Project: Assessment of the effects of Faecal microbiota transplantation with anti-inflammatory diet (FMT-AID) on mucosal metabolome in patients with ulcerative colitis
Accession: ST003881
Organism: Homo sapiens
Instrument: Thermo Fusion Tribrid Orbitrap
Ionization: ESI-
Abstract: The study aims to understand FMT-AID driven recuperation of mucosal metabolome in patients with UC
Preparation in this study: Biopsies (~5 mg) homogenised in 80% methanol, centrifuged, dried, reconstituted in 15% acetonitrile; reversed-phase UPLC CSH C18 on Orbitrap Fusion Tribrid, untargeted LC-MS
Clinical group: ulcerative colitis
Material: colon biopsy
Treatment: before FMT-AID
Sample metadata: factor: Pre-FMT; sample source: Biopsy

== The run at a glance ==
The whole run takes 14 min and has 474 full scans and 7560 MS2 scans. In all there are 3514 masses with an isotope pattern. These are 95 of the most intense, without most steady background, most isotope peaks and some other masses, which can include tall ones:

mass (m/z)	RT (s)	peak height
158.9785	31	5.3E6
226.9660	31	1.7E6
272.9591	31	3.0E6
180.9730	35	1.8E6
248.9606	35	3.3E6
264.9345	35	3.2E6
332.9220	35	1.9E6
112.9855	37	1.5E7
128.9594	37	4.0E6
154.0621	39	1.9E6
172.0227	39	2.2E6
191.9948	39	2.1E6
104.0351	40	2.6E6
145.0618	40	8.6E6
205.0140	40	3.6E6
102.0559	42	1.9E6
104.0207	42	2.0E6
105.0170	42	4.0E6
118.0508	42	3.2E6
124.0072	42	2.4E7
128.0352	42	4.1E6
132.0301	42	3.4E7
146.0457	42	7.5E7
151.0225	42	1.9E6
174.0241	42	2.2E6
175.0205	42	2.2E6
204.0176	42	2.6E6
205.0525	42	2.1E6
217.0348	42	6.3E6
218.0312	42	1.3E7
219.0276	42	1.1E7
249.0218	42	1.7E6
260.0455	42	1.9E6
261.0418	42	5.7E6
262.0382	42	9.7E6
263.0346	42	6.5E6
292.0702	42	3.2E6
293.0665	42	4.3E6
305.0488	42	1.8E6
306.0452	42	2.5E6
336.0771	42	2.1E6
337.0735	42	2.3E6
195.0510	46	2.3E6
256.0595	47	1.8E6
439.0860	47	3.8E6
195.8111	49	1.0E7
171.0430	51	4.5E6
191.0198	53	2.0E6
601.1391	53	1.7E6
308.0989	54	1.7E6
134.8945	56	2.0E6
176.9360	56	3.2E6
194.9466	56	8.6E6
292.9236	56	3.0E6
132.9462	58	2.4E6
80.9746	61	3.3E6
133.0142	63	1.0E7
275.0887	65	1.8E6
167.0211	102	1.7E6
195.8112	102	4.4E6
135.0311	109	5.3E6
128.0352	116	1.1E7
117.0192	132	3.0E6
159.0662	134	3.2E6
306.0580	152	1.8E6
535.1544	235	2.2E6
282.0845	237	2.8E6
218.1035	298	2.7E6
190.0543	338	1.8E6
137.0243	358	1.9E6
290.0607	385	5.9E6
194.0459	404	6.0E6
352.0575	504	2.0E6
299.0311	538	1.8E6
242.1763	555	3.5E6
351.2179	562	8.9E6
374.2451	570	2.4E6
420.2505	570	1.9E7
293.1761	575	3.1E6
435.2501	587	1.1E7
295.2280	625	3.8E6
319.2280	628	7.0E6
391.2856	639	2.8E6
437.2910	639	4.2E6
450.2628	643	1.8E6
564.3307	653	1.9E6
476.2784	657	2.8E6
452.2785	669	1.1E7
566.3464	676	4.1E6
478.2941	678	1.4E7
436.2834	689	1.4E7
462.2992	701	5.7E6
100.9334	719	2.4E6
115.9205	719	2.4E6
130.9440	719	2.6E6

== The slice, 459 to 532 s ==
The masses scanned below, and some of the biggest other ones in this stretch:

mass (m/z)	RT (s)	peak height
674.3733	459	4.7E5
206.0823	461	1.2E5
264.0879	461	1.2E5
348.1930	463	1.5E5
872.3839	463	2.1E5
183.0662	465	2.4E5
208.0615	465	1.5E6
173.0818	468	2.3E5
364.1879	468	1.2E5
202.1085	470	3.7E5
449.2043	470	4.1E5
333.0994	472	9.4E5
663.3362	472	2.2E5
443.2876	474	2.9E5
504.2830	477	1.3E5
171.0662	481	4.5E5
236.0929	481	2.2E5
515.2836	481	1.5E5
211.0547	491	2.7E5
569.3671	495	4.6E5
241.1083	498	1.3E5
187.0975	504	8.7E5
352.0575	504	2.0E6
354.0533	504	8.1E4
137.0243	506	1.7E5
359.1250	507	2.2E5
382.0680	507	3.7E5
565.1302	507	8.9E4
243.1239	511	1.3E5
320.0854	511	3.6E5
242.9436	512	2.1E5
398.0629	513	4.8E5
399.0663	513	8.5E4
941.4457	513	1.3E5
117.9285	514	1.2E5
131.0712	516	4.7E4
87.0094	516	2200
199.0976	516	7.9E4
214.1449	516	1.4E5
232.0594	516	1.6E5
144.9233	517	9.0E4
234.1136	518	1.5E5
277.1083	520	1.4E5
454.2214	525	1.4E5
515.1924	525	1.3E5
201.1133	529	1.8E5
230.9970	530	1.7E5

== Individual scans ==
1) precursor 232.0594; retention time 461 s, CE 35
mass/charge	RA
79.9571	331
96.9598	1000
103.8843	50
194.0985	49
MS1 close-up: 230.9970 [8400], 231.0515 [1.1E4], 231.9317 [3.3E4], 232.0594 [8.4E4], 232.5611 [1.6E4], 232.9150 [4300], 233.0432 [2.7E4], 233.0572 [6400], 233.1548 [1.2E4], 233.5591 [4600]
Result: Likely inorganic or metal-containing ion. This scan alone may not settle the call. Confidence 0.78.

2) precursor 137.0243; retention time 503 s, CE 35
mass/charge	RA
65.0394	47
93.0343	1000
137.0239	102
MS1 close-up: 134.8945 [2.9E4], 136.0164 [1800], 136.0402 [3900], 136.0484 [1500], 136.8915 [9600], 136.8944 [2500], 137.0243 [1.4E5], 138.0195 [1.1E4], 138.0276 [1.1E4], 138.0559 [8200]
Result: The ion is C7H5O3-. Confidence 0.99.
Annotated peaks: 65.0394 = C5H5- (C2O3 lost); 93.0343 = C6H5O- (CO2 lost); 137.0239 = C7H5O3- precursor

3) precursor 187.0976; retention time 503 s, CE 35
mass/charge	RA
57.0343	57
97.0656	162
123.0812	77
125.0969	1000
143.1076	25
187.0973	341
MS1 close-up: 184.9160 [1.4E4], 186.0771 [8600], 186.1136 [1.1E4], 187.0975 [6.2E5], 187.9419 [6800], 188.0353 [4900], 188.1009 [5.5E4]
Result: Putatively Azelaic acid (C9H16O4, [M-H]-): O=C(O)CCCCCCCC(=O)O No standard was run, so an isomer is possible.
Annotated peaks: 57.0343 = C3H5O- (C6H10O3 lost); 97.0656 = C6H9O- (C3H6O3 lost); 123.0812 = C8H11O- (CH2O2 + H2O lost); 125.0969 = C8H13O- (CH2O3 lost); 143.1076 = C8H15O2- (CO2 lost); 187.0973 = C9H15O4- precursor

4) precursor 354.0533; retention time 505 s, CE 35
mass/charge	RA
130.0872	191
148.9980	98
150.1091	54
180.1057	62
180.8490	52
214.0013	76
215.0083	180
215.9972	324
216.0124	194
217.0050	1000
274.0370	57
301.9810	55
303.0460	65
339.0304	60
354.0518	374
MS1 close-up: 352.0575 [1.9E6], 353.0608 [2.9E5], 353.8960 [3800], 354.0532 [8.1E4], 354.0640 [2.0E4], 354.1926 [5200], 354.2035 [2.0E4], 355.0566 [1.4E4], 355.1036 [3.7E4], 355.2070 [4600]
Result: [M-H]- of C15H13F2N3O3S; best candidate, uncertain: 4'-O-Demethyl pantoprazole sulfide, COc1c(CSc2nc3ccc(OC(F)F)cc3[nH]2)[nH]ccc1=O. The selected precursor is its M+2 isotope peak. Confidence 0.60.

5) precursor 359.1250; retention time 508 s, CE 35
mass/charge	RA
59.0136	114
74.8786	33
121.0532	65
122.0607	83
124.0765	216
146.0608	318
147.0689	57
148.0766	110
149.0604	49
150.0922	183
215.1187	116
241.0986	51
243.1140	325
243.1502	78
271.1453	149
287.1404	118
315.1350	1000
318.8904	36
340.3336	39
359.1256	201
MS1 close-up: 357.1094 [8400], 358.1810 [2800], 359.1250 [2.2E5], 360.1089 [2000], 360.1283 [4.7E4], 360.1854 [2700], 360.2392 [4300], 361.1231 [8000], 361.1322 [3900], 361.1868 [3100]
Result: Likely formula C18H20N2O6 ([M-H]-, ion C18H19N2O6-). Confidence 0.99. Class: Tetrapyrroles and derivatives.
Structure candidates for C18H20N2O6 [M-H]-, most likely first: CC1=C(CCC(=O)O)C(=Cc2[nH]c(C=O)c(C)c2CCC(=O)O)NC1=O (in silico): 12%; not listed: 88%
Annotated peaks: 59.0136 = C2H3O2-; 122.0607 = C7H8NO-; 124.0765 = C7H10NO-; 146.0608 = C9H8NO-; 148.0766 = C9H10NO-; 149.0604 = C9H9O2-; 150.0922 = C9H12NO-; 215.1187 = C13H15N2O- (C5H4O5 lost); 241.0986 = C14H13N2O2- (C4H6O4 lost); 243.1140 = C14H15N2O2- (C4H4O4 lost); 243.1502 = C15H19N2O- (C3O5 lost); 271.1453 = C16H19N2O2- (C2O4 lost); 287.1404 = C16H19N2O3- (C2O3 lost); 315.1350 = C17H19N2O4- (CO2 lost); 359.1256 = C18H19N2O6- precursor

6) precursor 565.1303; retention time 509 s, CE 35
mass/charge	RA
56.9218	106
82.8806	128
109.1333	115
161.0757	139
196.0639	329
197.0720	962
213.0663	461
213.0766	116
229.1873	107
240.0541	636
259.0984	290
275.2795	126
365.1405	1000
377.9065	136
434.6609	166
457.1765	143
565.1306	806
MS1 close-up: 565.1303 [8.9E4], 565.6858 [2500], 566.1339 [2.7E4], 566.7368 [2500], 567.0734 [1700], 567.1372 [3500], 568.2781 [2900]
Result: Tentative formulas, best first: C16H31N4O14P2- 0.27.

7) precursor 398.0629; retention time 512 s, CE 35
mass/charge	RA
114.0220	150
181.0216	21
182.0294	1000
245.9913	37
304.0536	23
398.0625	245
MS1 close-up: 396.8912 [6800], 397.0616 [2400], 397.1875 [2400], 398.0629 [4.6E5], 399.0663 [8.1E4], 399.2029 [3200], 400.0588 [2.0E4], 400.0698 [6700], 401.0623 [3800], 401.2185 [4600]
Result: The ion is C16H14F2N3O5S-. Confidence 0.99.
Annotated peaks: 182.0294 = C5H9FNO3S-; 398.0625 = C16H14F2N3O5S- precursor

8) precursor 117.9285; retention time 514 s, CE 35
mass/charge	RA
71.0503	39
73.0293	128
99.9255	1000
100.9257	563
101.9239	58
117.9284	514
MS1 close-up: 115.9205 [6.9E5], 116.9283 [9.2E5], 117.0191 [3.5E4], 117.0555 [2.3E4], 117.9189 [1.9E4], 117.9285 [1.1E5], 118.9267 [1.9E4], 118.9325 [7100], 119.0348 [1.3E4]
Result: Likely inorganic or metal-containing ion. Confidence 0.80.

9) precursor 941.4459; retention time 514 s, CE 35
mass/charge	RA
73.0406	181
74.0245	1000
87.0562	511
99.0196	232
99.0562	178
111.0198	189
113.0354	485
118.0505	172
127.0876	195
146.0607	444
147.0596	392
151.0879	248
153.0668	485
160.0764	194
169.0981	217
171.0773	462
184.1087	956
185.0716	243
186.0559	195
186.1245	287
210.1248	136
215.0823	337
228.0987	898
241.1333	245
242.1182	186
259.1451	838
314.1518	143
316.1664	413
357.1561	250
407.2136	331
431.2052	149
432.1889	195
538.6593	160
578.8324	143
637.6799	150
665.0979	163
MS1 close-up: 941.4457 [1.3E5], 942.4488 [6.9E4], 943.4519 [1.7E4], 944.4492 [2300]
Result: No confident match or formula.

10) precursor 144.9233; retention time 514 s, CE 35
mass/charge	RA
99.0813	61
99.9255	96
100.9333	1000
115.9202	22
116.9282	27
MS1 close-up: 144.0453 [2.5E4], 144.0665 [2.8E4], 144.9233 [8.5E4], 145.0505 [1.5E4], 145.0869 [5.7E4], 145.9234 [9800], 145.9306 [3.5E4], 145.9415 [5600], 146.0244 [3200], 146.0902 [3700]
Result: Likely inorganic or metal-containing ion. Confidence 0.80.

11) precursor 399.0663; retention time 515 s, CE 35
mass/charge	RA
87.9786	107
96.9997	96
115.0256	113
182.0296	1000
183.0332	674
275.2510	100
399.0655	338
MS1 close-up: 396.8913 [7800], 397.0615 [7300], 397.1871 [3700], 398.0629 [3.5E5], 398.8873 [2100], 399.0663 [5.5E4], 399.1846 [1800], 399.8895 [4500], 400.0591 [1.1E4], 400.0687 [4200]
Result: Likely COc1ccnc(CS(=O)(=O)c2nc3ccc(OC(F)F)cc3[nH]2)c1OC (C16H15F2N3O5S, [M-H]-). The selected precursor is its M+1 isotope peak. Confidence 0.76.

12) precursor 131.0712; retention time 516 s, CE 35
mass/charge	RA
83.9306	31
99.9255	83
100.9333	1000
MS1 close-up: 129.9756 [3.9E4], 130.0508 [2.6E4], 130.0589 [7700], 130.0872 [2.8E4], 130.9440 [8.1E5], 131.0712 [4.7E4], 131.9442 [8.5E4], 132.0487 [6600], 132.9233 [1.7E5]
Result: Likely inorganic or metal-containing ion. Confidence 0.80. The spectrum may be mixed.

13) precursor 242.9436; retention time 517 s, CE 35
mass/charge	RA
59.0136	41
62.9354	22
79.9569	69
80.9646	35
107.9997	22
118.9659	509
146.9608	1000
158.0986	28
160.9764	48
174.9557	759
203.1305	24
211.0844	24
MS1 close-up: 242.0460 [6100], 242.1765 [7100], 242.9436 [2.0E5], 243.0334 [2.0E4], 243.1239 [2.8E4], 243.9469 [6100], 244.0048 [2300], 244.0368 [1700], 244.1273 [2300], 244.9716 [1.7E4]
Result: Likely inorganic or metal-containing ion. This scan alone may not settle the call. Confidence 0.78.

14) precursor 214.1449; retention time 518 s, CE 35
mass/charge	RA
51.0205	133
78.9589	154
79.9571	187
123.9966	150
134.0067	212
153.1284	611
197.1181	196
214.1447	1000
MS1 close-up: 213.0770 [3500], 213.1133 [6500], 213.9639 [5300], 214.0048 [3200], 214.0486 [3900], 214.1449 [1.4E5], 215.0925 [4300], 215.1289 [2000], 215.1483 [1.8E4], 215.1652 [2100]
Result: Likely formula C11H21NO3 ([M-H]-, ion C11H20NO3-).

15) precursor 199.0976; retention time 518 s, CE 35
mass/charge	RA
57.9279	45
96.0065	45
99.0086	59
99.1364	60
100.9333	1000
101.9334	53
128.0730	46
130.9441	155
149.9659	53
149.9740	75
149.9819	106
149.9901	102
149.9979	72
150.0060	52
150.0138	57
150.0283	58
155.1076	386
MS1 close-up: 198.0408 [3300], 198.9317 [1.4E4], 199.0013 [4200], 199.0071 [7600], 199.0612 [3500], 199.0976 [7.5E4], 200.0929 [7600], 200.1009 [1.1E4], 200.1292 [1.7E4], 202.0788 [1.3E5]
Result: Likely formula C10H16O4 ([M-H]-, ion C10H15O4-). Some main peaks are unassigned, so the spectrum may be mixed.

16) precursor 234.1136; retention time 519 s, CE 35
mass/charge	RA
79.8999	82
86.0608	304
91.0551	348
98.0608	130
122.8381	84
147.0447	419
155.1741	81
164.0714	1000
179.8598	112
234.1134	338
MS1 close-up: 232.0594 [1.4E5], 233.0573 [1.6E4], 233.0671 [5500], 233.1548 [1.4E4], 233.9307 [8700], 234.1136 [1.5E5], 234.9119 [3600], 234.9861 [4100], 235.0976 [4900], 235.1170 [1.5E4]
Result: The ion is C13H16NO3-. Confidence 1.00. Class: Carboxylic acids and derivatives.
Annotated peaks: 86.0608 = C4H8NO- (C9H8O2 lost); 91.0551 = C7H7- (C6H9NO3 lost); 98.0608 = C5H8NO- (C8H8O2 lost); 147.0447 = C9H7O2- (C4H9NO lost); 164.0714 = C9H10NO2- (C4H6O lost); 234.1134 = C13H16NO3- precursor

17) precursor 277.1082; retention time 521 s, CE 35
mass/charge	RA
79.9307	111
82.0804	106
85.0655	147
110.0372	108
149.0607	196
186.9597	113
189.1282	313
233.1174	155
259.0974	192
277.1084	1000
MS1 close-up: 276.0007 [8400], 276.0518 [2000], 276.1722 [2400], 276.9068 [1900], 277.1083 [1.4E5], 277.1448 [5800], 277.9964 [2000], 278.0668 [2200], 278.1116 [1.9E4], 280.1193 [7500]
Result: Likely formula C15H18O5 ([M-H]-, ion C15H17O5-). Confidence 0.92.
Annotated peaks: 85.0655 = C5H9O- (C10H8O4 lost); 110.0372 = C6H6O2-•; 149.0607 = C9H9O2- (C6H8O3 lost); 189.1282 = C13H17O- (C2O4 lost); 233.1174 = C14H17O3- (CO2 lost); 259.0974 = C15H15O4- (H2O lost); 277.1084 = C15H17O5- precursor

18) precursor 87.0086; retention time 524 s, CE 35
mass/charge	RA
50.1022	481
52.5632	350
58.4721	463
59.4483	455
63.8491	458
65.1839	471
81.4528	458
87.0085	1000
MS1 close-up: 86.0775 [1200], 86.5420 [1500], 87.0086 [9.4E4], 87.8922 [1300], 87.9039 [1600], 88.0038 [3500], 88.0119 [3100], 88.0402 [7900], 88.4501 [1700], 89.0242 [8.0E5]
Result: The ion is C3H3O3-. Possibly formed in the source. Some main peaks are unassigned, so the spectrum may be mixed.

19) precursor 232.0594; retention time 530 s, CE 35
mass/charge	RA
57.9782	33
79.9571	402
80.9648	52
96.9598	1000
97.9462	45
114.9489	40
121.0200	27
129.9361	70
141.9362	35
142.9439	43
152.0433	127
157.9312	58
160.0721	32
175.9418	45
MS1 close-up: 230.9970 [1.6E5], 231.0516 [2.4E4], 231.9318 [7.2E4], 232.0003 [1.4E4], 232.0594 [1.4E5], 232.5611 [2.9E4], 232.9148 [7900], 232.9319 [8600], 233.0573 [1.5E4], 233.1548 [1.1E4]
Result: Likely inorganic or metal-containing ion. Confidence 0.80.

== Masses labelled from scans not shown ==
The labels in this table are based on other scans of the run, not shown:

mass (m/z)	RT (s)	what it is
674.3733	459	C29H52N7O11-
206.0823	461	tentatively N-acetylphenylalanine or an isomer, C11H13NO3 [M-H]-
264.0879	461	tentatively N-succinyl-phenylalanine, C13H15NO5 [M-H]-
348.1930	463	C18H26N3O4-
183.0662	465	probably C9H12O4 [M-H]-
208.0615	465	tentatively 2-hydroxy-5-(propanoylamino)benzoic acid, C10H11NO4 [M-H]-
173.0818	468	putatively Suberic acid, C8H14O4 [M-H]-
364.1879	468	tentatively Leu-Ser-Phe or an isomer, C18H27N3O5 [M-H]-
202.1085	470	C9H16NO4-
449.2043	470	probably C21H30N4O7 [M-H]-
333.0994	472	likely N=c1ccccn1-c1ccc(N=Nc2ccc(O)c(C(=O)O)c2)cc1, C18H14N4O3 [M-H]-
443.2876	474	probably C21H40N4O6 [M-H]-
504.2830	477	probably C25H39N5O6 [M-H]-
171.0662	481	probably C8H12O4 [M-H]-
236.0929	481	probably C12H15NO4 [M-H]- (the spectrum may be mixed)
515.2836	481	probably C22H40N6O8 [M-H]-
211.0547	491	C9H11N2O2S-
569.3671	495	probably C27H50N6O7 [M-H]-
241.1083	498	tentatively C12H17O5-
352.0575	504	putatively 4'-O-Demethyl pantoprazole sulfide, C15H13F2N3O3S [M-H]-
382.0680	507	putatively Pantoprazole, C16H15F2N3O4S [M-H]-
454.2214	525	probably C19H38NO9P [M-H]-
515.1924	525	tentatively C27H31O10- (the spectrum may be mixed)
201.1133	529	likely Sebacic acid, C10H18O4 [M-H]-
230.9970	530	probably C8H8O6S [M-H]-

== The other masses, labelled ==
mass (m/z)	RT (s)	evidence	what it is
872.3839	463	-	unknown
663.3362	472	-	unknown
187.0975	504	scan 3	putatively Azelaic acid, C9H16O4 [M-H]-
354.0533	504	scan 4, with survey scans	probably an isotope peak of 352.0575
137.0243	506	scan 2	C7H5O3-
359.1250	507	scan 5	probably C18H20N2O6 [M-H]-
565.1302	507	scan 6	unknown
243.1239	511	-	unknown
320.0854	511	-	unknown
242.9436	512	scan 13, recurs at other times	probably an inorganic or metal-containing ion (perhaps background, or a peak's tail)
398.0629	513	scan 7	C16H14F2N3O5S-
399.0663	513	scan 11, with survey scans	probably an isotope peak of 398.0629
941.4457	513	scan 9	unknown
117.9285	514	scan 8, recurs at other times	probably an inorganic or metal-containing ion (perhaps background, or a peak's tail)
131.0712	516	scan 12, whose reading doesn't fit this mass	unknown
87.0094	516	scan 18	probably C3H3O3- (the spectrum may be mixed)
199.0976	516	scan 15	probably C10H16O4 [M-H]- (the spectrum may be mixed)
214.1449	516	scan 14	probably C11H21NO3 [M-H]-
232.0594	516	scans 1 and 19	probably an inorganic or metal-containing ion
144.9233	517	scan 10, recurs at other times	probably an inorganic or metal-containing ion (perhaps background, or a peak's tail)
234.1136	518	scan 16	C13H16NO3-
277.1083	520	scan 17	probably C15H18O5 [M-H]-